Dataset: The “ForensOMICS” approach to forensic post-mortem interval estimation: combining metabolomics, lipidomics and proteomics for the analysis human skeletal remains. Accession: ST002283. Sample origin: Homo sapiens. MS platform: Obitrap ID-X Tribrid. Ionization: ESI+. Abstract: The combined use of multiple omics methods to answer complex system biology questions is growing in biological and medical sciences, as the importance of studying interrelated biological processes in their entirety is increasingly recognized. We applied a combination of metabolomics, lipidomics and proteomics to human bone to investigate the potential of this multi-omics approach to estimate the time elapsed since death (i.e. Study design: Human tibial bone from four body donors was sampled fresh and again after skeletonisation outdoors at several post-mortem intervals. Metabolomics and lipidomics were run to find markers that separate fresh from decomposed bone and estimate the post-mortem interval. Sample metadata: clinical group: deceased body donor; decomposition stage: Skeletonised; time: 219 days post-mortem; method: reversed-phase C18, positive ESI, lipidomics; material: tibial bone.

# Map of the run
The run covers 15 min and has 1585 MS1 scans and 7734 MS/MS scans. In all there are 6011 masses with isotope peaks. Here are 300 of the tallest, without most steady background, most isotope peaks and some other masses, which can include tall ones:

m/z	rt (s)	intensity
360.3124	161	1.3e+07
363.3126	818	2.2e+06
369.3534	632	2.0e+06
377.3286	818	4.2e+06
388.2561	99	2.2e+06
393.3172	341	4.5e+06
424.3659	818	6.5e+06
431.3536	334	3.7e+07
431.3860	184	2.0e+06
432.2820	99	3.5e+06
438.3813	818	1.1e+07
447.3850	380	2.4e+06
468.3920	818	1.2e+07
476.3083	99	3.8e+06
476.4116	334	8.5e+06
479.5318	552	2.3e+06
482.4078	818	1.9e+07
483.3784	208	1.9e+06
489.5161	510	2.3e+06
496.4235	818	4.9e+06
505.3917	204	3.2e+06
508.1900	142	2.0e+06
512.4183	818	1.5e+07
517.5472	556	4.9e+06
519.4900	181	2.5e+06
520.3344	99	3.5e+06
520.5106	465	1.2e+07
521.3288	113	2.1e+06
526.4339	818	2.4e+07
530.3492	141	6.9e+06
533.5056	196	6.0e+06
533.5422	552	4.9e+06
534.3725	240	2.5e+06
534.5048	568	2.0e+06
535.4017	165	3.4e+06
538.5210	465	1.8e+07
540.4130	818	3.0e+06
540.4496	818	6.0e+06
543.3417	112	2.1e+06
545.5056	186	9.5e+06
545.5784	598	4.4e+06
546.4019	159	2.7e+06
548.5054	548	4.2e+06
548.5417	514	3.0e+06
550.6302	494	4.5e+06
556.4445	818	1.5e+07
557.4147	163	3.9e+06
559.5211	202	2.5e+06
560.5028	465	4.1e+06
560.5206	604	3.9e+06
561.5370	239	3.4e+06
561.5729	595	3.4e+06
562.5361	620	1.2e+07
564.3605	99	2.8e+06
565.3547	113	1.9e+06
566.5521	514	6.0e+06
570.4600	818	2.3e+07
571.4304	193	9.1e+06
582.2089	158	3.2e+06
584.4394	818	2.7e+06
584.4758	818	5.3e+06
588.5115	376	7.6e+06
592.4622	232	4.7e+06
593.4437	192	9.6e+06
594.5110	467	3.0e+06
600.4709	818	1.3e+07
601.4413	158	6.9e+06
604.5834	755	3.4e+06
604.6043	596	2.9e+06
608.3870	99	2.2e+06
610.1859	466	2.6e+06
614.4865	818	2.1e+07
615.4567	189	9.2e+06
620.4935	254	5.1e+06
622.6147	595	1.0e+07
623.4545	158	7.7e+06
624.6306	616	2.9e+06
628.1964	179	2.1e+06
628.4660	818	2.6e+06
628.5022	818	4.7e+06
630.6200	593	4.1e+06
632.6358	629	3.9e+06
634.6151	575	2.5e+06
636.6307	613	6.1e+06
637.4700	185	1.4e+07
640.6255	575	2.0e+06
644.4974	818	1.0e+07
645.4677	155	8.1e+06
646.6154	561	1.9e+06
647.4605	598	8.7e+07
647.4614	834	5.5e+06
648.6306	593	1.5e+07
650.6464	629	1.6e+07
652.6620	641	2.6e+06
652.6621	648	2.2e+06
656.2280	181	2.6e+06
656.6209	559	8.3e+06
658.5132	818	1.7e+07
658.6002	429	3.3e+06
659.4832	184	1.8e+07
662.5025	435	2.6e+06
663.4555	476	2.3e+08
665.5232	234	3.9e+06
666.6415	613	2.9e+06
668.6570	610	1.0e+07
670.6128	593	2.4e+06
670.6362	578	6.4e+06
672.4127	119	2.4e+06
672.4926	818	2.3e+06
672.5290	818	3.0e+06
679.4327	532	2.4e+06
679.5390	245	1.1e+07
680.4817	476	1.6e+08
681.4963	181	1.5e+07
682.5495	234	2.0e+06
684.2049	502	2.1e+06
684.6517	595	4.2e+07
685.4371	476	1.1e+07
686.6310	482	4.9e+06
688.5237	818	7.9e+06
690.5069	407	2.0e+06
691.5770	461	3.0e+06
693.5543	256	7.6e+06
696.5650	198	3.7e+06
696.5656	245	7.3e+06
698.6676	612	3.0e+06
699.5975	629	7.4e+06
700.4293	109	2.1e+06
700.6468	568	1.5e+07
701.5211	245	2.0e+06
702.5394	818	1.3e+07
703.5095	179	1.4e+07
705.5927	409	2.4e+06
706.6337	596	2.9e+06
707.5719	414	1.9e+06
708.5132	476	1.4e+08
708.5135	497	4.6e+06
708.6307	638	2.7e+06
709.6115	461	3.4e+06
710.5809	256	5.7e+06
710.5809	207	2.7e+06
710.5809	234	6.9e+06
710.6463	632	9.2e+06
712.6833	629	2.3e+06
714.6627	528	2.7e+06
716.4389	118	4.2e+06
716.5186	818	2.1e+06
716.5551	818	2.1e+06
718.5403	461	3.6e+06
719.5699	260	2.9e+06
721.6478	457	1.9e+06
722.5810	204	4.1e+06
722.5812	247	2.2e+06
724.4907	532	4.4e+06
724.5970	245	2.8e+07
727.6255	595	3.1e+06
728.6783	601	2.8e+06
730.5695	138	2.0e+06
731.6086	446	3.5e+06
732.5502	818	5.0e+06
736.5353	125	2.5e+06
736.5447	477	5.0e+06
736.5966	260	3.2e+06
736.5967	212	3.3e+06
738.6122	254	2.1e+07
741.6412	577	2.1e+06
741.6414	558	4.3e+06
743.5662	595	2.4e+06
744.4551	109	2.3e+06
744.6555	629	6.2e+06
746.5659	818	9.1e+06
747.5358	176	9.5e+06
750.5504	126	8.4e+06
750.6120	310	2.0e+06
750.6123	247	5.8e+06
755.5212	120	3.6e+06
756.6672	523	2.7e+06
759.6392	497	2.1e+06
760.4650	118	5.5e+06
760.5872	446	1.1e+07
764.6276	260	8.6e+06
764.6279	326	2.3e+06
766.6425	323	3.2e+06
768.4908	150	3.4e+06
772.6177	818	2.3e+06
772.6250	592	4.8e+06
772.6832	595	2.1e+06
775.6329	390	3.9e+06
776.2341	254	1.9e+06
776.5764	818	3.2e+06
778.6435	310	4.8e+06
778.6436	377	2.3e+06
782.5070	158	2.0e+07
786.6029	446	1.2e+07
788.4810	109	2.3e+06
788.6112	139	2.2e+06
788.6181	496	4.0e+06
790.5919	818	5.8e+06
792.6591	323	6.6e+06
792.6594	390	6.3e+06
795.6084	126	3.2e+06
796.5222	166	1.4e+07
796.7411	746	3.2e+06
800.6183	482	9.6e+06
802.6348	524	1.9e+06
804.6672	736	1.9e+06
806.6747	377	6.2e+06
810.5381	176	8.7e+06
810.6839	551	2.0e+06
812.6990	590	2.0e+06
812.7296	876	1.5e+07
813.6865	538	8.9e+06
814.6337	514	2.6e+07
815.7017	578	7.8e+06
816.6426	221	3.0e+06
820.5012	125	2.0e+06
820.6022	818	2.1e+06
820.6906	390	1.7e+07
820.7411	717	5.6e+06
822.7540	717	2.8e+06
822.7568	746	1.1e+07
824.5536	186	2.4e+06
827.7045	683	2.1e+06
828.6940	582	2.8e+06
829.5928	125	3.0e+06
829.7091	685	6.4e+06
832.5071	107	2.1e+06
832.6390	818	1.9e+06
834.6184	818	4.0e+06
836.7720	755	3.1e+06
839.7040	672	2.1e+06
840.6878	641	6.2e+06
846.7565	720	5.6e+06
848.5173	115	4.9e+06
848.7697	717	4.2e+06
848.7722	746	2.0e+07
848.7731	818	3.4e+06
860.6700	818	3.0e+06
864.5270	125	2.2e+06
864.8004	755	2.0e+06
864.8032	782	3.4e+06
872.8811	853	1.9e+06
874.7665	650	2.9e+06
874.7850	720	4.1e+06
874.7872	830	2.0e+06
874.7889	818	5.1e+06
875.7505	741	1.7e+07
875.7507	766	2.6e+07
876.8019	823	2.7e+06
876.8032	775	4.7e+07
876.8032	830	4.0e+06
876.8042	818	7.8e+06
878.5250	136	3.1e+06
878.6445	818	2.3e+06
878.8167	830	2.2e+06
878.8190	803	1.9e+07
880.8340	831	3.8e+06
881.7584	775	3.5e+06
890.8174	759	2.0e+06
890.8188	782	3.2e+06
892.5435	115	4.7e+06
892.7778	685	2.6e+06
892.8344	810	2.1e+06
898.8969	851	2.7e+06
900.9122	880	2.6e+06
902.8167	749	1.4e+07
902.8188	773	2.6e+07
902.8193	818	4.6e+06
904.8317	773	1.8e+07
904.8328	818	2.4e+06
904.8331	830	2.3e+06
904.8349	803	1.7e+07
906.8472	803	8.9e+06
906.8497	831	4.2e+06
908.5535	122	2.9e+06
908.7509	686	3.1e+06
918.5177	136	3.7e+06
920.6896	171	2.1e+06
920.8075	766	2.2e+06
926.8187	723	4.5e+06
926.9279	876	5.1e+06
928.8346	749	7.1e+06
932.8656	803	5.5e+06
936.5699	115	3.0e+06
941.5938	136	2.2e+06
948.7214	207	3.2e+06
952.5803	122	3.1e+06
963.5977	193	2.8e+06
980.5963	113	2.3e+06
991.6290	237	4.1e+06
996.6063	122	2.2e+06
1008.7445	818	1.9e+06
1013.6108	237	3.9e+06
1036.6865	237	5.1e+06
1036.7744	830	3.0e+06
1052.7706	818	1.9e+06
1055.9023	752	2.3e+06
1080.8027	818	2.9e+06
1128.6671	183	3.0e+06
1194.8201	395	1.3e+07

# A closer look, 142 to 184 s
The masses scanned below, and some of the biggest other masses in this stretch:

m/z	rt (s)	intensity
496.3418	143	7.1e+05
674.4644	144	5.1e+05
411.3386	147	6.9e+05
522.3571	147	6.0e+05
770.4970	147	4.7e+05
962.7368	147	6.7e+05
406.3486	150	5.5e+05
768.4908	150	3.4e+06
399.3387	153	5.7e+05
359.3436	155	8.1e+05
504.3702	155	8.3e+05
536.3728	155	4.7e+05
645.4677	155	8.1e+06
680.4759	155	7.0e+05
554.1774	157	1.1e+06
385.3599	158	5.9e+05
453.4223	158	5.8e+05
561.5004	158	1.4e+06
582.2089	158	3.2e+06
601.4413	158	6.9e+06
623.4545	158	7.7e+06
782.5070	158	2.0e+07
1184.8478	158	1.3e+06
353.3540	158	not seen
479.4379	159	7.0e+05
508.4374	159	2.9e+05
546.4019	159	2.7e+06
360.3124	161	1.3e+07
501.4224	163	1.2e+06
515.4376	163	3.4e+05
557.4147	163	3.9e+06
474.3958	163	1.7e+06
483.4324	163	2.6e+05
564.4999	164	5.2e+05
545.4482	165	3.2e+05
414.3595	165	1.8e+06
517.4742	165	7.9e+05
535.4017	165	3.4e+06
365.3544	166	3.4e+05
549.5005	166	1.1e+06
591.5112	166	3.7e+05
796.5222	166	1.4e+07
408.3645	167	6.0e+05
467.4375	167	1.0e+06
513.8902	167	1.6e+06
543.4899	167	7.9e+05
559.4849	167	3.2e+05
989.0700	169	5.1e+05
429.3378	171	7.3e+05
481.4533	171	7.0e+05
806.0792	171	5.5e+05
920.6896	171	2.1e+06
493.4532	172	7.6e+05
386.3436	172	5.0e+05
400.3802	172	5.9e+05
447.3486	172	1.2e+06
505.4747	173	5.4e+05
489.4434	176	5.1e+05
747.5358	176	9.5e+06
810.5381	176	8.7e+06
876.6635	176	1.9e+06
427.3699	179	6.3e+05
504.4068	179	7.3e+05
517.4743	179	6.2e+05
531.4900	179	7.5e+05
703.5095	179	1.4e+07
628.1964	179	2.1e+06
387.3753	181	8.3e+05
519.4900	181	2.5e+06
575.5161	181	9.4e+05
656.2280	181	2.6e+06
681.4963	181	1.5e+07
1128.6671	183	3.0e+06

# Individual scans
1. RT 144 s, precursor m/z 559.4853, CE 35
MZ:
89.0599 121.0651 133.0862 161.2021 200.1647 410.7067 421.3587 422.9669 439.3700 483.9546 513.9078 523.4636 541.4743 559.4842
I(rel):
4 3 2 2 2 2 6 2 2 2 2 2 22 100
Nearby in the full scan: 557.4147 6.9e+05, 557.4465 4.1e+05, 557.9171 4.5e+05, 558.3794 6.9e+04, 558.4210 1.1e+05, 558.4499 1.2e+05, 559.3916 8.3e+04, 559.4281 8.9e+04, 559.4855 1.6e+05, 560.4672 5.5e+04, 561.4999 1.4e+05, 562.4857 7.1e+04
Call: Ion formula probably C35H63N2O3+. The spectrum may be mixed.
Assigned peaks: 559.4842 C35H63N2O3+ (precursor); 541.4743 C35H61N2O2+; 523.4636 C35H59N2O+; 200.1647 C11H22NO2+; 121.0651 C8H9O+

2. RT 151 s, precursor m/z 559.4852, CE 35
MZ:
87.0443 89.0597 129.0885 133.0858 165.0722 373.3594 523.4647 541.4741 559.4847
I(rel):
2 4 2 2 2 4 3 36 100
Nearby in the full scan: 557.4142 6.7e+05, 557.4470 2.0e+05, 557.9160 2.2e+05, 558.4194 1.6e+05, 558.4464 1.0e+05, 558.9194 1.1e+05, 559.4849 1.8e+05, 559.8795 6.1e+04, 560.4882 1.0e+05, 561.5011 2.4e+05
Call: Ion formula probably C35H63N2O3+.
Assigned peaks: 559.4847 C35H63N2O3+ (precursor); 541.4741 C35H61N2O2+; 373.3594 C25H45N2+; 87.0443 C4H7O2+

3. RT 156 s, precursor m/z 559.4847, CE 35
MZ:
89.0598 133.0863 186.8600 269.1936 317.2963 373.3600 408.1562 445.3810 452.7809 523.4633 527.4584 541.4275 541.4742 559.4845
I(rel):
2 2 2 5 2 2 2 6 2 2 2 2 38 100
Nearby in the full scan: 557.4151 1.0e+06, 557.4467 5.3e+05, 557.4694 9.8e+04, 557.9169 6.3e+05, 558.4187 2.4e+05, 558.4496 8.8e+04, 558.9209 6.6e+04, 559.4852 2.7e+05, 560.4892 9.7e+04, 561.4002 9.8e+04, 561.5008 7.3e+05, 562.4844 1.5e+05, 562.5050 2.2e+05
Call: Ion formula probably C35H63N2O3+.
Assigned peaks: 559.4845 C35H63N2O3+ (precursor); 541.4742 C35H61N2O2+; 527.4584 C34H59N2O2+; 523.4633 C35H59N2O+; 317.2963 C21H37N2+

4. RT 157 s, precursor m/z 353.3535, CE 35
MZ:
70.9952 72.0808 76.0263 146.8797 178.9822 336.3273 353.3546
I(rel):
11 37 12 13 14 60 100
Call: Tentatively the lipid FA 18:1 amide of putrescine (C22H44N2O, [M+H]+).
Assigned peaks: 353.3546 C22H45N2O+ (precursor); 336.3273 C22H42NO+; 72.0808 C4H10N+

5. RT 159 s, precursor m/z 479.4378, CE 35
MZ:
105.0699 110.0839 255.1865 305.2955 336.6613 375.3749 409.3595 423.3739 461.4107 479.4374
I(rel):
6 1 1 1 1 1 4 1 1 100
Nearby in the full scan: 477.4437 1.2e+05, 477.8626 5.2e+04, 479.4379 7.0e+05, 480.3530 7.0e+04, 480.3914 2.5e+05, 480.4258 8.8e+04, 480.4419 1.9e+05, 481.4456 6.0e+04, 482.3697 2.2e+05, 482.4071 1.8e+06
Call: Precursor loses C4H8 to 423.3739. Ranked ion formulas (unconfirmed): C33H55N2+ 0.84. Assuming C33H55N2+: assigned product ions: 423.3739 C29H47N2+, 409.3595 C28H45N2+, 375.3749 C25H47N2+, 305.2955 C20H37N2+, 255.1865 C17H23N2+, 105.0699 C8H9+.

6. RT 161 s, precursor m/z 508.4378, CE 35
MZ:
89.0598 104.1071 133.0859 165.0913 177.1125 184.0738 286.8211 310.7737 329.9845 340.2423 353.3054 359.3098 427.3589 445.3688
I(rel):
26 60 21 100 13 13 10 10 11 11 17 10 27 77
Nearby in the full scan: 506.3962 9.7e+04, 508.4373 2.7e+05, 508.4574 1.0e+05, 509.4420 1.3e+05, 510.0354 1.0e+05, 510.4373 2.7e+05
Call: Ion formula probably C31H58NO4+.
Assigned peaks: 445.3688 C29H49O3+; 427.3589 C29H47O2+; 353.3054 C22H41O3+; 165.0913 C10H13O2+

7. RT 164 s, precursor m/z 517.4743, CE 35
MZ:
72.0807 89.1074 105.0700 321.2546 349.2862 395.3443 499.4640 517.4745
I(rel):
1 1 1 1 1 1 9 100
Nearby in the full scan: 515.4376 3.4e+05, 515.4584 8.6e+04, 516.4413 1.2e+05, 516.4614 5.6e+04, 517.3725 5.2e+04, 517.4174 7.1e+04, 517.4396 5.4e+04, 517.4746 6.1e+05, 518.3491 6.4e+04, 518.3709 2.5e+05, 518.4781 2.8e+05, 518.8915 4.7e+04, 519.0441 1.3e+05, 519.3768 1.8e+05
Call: Formula only (level 4): C33H60N2O2, [M+H]+.
Assigned peaks: 517.4745 C33H61N2O2+ (precursor); 499.4640 C33H59N2O+; 349.2862 C21H37N2O2+; 321.2546 C19H33N2O2+; 105.0700 C8H9+; 89.1074 C4H13N2+; 72.0807 C4H10N+

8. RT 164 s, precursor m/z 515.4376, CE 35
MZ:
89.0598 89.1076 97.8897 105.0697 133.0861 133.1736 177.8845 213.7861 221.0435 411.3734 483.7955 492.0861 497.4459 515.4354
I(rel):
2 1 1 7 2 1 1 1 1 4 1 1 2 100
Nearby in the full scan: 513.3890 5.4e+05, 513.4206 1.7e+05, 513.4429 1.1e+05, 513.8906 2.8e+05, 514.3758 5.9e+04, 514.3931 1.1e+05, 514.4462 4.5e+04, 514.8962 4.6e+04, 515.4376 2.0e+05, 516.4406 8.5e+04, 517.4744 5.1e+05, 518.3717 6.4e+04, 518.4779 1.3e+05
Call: By mass alone: 105.0697 C8H9+, 89.1076 C4H13N2+, 89.0598 C4H9O2+. Commonly read as 89.0598 (polyethylene glycol unit), though other structures fit.

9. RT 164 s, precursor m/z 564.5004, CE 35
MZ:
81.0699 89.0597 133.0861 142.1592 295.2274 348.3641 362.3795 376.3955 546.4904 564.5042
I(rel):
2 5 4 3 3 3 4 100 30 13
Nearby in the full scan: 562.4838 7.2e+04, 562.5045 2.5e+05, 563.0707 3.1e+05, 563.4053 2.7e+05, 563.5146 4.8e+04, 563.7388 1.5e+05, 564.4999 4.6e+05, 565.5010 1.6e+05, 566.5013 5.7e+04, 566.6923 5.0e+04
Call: Ion formula probably C35H66NO4+.
Assigned peaks: 564.5042 C35H66NO4+ (precursor); 546.4904 C35H64NO3+; 376.3955 C26H50N+; 362.3795 C25H48N+

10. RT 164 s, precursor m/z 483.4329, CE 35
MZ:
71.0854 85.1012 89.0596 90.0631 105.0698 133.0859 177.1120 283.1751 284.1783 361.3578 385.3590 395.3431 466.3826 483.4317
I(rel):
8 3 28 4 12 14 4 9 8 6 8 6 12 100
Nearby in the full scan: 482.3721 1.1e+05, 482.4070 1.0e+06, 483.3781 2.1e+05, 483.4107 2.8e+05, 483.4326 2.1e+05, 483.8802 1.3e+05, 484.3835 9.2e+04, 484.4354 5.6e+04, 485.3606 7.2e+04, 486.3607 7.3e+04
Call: By mass alone: 105.0698 C8H9+, 89.0596 C4H9O2+, 85.1012 C6H13+, 71.0854 C5H11+. Commonly read as 89.0596 (polyethylene glycol unit), though other structures fit. The spectrum may be mixed.

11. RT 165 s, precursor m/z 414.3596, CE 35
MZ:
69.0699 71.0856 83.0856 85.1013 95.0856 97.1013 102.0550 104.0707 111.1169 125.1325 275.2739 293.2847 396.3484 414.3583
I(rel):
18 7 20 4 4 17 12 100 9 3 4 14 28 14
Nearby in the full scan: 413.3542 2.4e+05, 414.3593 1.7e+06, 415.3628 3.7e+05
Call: The ion is C24H48NO4+. Class: Carboxylic acids and derivatives.
Assigned peaks: 414.3583 C24H48NO4+ (precursor); 396.3484 C24H46NO3+; 293.2847 C20H37O+; 111.1169 C8H15+; 104.0707 C4H10NO2+; 102.0550 C4H8NO2+; 97.1013 C7H13+; 95.0856 C7H11+; 83.0856 C6H11+; 71.0856 C5H11+; 69.0699 C5H9+

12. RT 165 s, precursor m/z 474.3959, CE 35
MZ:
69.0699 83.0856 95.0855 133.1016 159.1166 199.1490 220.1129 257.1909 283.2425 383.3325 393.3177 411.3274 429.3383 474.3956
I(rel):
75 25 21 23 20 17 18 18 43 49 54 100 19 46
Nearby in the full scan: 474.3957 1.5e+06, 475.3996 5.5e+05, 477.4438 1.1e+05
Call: Ion formula probably C30H52NO3+.
Assigned peaks: 474.3956 C30H52NO3+ (precursor); 429.3383 C28H45O3+; 411.3274 C28H43O2+; 383.3325 C27H43O+; 283.2425 C21H31+; 257.1909 C18H25O+; 199.1490 C15H19+; 159.1166 C12H15+; 95.0855 C7H11+; 83.0856 C6H11+; 69.0699 C5H9+

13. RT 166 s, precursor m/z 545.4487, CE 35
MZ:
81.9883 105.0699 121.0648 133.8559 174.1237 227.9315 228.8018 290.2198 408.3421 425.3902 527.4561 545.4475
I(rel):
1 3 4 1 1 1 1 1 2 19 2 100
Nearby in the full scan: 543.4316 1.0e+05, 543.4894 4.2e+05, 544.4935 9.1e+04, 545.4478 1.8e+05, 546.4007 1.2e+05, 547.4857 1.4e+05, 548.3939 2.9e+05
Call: By mass alone: 174.1237 C7H16N3O2+, 121.0648 C8H9O+, 105.0699 C8H9+. Ranked ion formulas (unconfirmed): C37H57N2O+ 0.23.

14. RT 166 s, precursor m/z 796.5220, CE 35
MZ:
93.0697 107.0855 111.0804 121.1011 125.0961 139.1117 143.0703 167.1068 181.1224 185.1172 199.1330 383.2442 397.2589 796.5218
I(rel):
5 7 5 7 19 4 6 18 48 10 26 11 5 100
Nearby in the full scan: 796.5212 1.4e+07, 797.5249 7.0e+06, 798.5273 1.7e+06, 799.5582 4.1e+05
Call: Formula C43H70O12, ion [M+NH4]+. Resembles Trinactin (CCC1CC2CCC(O2)C(C)C(=O)OC(CC)CC2CCC(O2)C(C)C(=O)OC(CC)CC2CCC(O2)C(C)C(=O)OC(C)CC2CCC(O2)C(C)C(=O)O1) but not peak for peak; possibly an isomer.
Assigned peaks: 796.5218 C43H74NO12+ (precursor); 397.2589 C22H37O6+; 383.2442 C21H35O6+; 199.1330 C11H19O3+; 185.1172 C10H17O3+; 181.1224 C11H17O2+; 167.1068 C10H15O2+; 143.0703 C7H11O3+; 125.0961 C8H13O+; 121.1011 C9H13+; 111.0804 C7H11O+; 107.0855 C8H11+; 93.0697 C7H9+

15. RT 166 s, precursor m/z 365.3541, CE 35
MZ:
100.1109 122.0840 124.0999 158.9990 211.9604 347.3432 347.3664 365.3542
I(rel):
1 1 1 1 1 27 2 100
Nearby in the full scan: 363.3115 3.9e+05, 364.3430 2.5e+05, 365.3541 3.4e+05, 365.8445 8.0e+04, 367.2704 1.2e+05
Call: Ion formula probably C23H45N2O+.
Assigned peaks: 365.3542 C23H45N2O+ (precursor); 347.3432 C23H43N2+

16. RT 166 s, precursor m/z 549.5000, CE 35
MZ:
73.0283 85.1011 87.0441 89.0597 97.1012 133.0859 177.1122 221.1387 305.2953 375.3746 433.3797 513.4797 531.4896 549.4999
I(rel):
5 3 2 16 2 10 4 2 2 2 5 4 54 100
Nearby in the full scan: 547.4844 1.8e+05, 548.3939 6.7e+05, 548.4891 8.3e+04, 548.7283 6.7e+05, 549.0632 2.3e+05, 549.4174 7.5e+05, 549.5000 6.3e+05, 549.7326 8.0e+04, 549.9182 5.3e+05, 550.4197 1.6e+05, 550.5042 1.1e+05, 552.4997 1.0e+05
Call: Ion formula probably C34H65N2O3+. The spectrum may be mixed.
Ranked candidates for C34H64N2O3 [M+H]+: CCCCCCCCCCCCC(O)C1CCC(C(O)CCCCCCCCCCCCc2ccnn2C)O1: 0.40; other: 0.60
Assigned peaks: 549.4999 C34H65N2O3+ (precursor); 531.4896 C34H63N2O2+; 513.4797 C34H61N2O+; 433.3797 C27H49N2O2+; 375.3746 C25H47N2+; 97.1012 C7H13+; 85.1011 C6H13+; 73.0283 C3H5O2+

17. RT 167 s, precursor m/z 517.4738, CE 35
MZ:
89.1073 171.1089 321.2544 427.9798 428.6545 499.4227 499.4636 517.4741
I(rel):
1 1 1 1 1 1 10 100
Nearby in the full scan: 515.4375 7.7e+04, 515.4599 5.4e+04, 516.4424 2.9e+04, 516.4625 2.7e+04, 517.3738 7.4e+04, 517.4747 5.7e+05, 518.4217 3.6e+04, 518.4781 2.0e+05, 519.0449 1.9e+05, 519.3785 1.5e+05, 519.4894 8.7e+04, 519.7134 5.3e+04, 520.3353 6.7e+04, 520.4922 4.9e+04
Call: Formula C33H60N2O2 ([M+H]+), rings plus double bonds: 5. No structure assigned.
Assigned peaks: 517.4741 C33H61N2O2+ (precursor); 499.4636 C33H59N2O+; 321.2544 C19H33N2O2+; 89.1073 C4H13N2+

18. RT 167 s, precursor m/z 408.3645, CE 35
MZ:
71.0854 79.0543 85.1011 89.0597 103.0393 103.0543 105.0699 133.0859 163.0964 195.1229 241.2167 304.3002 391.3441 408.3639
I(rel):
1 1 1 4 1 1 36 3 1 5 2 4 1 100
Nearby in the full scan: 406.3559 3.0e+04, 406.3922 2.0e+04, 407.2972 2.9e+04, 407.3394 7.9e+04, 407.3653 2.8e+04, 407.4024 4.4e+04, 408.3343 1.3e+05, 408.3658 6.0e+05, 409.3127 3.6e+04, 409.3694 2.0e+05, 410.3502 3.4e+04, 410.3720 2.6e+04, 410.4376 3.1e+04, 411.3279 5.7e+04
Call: By mass alone: 105.0699 C8H9+, 89.0597 C4H9O2+. Ranked ion formulas (unconfirmed): C29H46N+ 0.18.

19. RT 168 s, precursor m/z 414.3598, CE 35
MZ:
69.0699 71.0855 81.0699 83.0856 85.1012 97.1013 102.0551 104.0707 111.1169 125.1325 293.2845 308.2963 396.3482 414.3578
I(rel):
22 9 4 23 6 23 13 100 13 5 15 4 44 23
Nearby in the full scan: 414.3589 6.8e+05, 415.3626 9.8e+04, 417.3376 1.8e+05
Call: The ion is C24H48NO4+.
Assigned peaks: 414.3578 C24H48NO4+ (precursor); 396.3482 C24H46NO3+; 293.2845 C20H37O+; 125.1325 C9H17+; 111.1169 C8H15+; 104.0707 C4H10NO2+; 102.0551 C4H8NO2+; 97.1013 C7H13+; 85.1012 C6H13+; 83.0856 C6H11+; 81.0699 C6H9+; 71.0855 C5H11+; 69.0699 C5H9+

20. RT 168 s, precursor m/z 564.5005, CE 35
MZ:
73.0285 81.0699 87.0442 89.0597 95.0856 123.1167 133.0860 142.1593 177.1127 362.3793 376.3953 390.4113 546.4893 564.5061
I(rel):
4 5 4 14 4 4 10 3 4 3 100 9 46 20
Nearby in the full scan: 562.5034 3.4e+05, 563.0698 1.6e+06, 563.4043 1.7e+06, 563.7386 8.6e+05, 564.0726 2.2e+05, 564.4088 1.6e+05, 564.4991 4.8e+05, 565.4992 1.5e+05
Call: Ion formula probably C35H66NO4+.
Assigned peaks: 546.4893 C35H64NO3+; 376.3953 C26H50N+; 95.0856 C7H11+; 87.0442 C4H7O2+; 81.0699 C6H9+; 73.0285 C3H5O2+

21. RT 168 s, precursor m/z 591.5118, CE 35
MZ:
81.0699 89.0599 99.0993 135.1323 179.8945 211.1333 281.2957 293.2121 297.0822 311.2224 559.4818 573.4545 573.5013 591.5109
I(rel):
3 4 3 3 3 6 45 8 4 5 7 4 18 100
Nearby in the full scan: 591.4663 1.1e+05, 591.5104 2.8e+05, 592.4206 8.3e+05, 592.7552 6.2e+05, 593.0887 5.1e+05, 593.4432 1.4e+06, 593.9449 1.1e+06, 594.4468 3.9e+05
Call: Precursor loses H2O to 573.5013. Ranked ion formulas (unconfirmed): C36H67N2O4+ 0.68. If right, neutral C36H66N2O4, [M+H]+. Assuming C36H67N2O4+: peaks explained: 573.5013 C36H65N2O3+, 311.2224 C18H31O4+, 293.2121 C18H29O3+, 281.2957 C18H37N2+, 211.1333 C12H19O3+, 81.0699 C6H9+.

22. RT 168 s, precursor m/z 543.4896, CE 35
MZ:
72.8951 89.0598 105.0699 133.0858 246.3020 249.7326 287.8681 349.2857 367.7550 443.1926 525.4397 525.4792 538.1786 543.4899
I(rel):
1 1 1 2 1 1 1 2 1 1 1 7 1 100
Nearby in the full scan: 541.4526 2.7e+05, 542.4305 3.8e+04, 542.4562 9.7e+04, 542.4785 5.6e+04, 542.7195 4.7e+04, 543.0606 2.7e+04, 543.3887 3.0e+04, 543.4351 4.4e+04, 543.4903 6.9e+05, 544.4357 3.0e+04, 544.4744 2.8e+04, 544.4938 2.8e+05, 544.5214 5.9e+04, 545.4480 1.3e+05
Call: Ion formula probably C35H63N2O2+. A better scan would help confirm this.
Assigned peaks: 543.4899 C35H63N2O2+ (precursor); 525.4792 C35H61N2O+; 349.2857 C21H37N2O2+; 105.0699 C8H9+

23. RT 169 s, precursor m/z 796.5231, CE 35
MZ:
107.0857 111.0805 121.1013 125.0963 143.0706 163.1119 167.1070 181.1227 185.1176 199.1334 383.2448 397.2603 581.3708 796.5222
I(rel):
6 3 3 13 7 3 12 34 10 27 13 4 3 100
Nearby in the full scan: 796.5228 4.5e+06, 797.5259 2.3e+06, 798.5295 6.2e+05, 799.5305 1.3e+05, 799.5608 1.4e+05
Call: The ion is C43H74NO12+. Class: Macrolides and analogues.
Assigned peaks: 796.5222 C43H74NO12+ (precursor); 581.3708 C32H53O9+; 397.2603 C22H37O6+; 383.2448 C24H33NO3+•; 199.1334 C11H19O3+; 185.1176 C10H17O3+; 181.1227 C11H17O2+; 167.1070 C10H15O2+; 163.1119 C11H15O+; 143.0706 C7H11O3+; 125.0963 C8H13O+; 121.1013 C9H13+; 111.0805 C7H11O+; 107.0857 C8H11+

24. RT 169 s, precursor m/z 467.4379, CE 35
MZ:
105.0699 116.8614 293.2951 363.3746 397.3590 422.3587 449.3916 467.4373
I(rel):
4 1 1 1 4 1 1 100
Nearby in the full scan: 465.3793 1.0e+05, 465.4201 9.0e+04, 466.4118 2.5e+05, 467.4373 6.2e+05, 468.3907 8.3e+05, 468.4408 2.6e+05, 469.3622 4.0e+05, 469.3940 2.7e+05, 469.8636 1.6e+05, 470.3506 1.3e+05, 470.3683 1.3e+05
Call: C32H55N2+; most likely C32H55N2 as [M]+. No structure assigned. Class: Azoles.
Ranked candidates for C32H55N2 [M]+: CCCCCCCCCCCCCCCCc1n(CCCCC)cc[n+]1CCc1ccccc1 (in silico): 0.21; other: 0.79
Assigned peaks: 467.4373 C32H55N2+ (precursor); 397.3590 C27H45N2+; 363.3746 C24H47N2+; 293.2951 C19H37N2+; 105.0699 C8H9+

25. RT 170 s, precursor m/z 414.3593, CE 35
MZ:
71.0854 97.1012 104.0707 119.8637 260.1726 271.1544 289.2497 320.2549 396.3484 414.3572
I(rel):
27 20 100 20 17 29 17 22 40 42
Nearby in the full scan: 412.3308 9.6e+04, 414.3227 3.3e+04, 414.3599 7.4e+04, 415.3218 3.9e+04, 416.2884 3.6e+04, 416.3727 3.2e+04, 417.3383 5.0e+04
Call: The ion is C24H48NO4+.
Assigned peaks: 414.3572 C24H48NO4+ (precursor); 396.3484 C24H46NO3+; 104.0707 C4H10NO2+; 97.1012 C7H13+; 71.0854 C5H11+

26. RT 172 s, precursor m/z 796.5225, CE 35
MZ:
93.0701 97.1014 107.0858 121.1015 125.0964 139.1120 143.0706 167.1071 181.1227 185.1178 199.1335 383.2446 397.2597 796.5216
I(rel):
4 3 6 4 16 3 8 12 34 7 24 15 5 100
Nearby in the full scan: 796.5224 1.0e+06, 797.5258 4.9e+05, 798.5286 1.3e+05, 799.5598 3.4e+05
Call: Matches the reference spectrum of Trinactin. Formula C43H70O12, ion [M+NH4]+, structure C1(C)C(=O)OC(CC)CC2CCC(O2)C(C)C(=O)OC(C)CC2CCC(O2)C(C)C(=O)OC(CC)CC2CCC(O2)C(C)C(=O)OC(CC)CC2CCC1O2. A positional isomer or stereoisomer could give the same spectrum. Class: Phenylpropanoids and polyketides > Macrolides and analogues.
Assigned peaks: 796.5216 C43H74NO12+ (precursor); 397.2597 C22H37O6+; 383.2446 C21H35O6+; 199.1335 C11H19O3+; 185.1178 C10H17O3+; 181.1227 C11H17O2+; 167.1071 C10H15O2+; 143.0706 C7H11O3+; 125.0964 C8H13O+; 121.1015 C9H13+; 107.0858 C8H11+; 93.0701 C7H9+

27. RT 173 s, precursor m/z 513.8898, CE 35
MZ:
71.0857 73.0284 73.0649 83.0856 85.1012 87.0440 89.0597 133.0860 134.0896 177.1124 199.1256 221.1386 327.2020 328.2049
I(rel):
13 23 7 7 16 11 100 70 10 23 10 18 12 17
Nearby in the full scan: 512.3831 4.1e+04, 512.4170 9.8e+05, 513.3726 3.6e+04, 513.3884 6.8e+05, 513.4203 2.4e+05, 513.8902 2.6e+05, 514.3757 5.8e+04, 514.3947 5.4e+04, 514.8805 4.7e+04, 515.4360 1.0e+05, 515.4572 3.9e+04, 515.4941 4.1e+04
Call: By mass alone: 89.0597 C4H9O2+, 87.0440 C4H7O2+, 85.1012 C6H13+, 83.0856 C6H11+, 73.0649 C4H9O+, 73.0284 C3H5O2+, 71.0857 C5H11+. Commonly read as 89.0597 (polyethylene glycol unit), though other structures fit. The spectrum may be mixed.

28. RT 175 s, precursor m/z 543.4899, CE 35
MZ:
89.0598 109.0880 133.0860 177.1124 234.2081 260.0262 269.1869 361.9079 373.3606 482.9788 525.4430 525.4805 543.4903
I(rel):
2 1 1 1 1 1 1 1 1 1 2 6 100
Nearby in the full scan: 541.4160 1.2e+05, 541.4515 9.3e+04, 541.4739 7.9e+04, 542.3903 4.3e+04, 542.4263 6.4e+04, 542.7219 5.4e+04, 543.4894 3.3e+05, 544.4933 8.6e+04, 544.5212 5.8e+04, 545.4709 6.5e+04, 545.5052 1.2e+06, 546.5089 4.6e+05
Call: Ion formula probably C35H63N2O2+. A better scan would help confirm this.

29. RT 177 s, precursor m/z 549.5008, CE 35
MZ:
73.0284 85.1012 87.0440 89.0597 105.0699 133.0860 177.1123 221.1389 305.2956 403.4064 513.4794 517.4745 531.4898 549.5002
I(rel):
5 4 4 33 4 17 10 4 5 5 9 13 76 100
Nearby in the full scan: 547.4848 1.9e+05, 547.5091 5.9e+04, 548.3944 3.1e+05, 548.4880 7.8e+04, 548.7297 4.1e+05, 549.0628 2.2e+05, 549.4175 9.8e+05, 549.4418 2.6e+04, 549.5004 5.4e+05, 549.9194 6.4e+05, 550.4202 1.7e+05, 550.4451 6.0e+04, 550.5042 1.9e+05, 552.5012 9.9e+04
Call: Ion formula probably C34H65N2O3+. The spectrum may be mixed.
Ranked candidates for C34H64N2O3 [M+H]+: CCCCCCCCCCCCC(O)C1CCC(C(O)CCCCCCCCCCCCc2ccnn2C)O1: 0.40; other: 0.60
Assigned peaks: 549.5002 C34H65N2O3+ (precursor); 531.4898 C34H63N2O2+; 517.4745 C33H61N2O2+; 513.4794 C34H61N2O+; 403.4064 C27H51N2+; 305.2956 C20H37N2+; 105.0699 C8H9+; 87.0440 C4H7O2+; 85.1012 C6H13+; 73.0284 C3H5O2+

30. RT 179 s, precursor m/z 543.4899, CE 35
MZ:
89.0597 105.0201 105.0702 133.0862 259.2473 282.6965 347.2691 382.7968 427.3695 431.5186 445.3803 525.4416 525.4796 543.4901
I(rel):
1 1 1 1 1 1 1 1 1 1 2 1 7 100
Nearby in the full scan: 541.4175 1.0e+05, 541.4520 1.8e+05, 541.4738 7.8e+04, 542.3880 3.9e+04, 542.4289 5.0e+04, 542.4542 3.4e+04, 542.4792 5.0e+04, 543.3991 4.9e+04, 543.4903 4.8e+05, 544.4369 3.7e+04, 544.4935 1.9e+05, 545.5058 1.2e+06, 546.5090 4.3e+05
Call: Ion formula probably C35H63N2O2+. A better scan would help confirm this.
Assigned peaks: 543.4901 C35H63N2O2+ (precursor); 525.4796 C35H61N2O+; 445.3803 C28H49N2O2+; 427.3695 C28H47N2O+; 347.2691 C21H35N2O2+; 105.0702 C8H9+

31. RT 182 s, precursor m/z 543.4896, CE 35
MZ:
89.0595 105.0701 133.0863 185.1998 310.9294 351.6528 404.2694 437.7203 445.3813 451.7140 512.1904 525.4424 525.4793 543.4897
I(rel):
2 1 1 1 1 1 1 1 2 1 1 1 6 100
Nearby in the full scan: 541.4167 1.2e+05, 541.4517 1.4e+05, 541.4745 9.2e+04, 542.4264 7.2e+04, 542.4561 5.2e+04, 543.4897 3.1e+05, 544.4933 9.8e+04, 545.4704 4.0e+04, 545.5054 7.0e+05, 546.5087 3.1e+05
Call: Ion formula probably C35H63N2O2+. A better scan would help confirm this.

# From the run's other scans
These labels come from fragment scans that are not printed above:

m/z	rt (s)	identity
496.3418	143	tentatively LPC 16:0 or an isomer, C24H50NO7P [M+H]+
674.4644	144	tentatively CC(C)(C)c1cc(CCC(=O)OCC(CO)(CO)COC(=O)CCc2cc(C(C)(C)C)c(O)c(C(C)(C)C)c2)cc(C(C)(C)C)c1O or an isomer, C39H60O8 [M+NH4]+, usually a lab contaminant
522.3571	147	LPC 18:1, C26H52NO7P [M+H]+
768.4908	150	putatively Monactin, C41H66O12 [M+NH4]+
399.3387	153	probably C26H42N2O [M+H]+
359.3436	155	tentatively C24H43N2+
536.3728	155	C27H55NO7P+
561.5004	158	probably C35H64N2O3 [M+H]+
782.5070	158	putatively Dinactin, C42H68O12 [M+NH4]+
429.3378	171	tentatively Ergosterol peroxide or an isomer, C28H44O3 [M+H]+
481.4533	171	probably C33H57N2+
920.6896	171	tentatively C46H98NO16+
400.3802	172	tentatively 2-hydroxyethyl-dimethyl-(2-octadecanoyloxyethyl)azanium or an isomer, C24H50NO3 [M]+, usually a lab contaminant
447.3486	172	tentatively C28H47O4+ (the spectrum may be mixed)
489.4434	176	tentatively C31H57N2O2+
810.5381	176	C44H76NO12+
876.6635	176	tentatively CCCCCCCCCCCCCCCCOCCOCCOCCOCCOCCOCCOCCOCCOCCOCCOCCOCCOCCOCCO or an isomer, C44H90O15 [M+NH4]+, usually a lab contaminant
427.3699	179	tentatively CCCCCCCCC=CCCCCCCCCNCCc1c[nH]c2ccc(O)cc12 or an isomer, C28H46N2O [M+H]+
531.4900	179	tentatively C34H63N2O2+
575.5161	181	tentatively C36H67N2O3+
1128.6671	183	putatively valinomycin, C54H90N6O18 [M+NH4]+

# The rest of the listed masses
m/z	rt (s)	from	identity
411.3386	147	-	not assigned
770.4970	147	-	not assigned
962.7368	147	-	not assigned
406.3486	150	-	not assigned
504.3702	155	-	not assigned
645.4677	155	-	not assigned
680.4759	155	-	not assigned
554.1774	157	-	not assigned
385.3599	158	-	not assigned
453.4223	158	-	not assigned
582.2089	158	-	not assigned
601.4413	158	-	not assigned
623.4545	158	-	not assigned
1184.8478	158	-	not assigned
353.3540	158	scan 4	tentatively FA 18:1 amide of putrescine, C22H44N2O [M+H]+ (not in the survey scan, so doubtful)
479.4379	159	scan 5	not assigned
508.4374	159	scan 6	tentatively C31H58NO4+
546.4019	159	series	likely an ethoxylated polymer, in a series with steps of C2H4O
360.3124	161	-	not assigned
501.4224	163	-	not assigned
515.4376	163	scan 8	not assigned
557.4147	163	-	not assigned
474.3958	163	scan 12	tentatively C30H52NO3+
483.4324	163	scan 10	not assigned
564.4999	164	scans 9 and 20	tentatively C35H66NO4+
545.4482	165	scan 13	not assigned
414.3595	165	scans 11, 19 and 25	C24H48NO4+
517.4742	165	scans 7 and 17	probably C33H60N2O2 [M+H]+
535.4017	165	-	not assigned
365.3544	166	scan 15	tentatively C23H45N2O+
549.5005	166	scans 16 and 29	tentatively C34H65N2O3+ (the spectrum may be mixed)
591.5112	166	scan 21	not assigned
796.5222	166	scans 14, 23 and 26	putatively Trinactin, C43H70O12 [M+NH4]+
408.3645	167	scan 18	not assigned
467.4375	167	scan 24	probably C32H55N2 [M]+
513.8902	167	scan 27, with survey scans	probably an isotope peak of 513.3887
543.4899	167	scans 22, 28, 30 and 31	tentatively C35H63N2O2+
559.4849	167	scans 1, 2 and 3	tentatively C35H63N2O3+ (the spectrum may be mixed)
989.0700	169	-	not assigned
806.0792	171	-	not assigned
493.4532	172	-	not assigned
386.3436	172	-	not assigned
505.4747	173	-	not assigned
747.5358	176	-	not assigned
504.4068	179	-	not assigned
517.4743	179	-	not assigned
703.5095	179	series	likely an ethoxylated polymer, in a series with steps of C2H4O
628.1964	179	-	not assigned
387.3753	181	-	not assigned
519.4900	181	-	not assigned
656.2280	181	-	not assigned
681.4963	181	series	likely an ethoxylated polymer, in a series with steps of C2H4O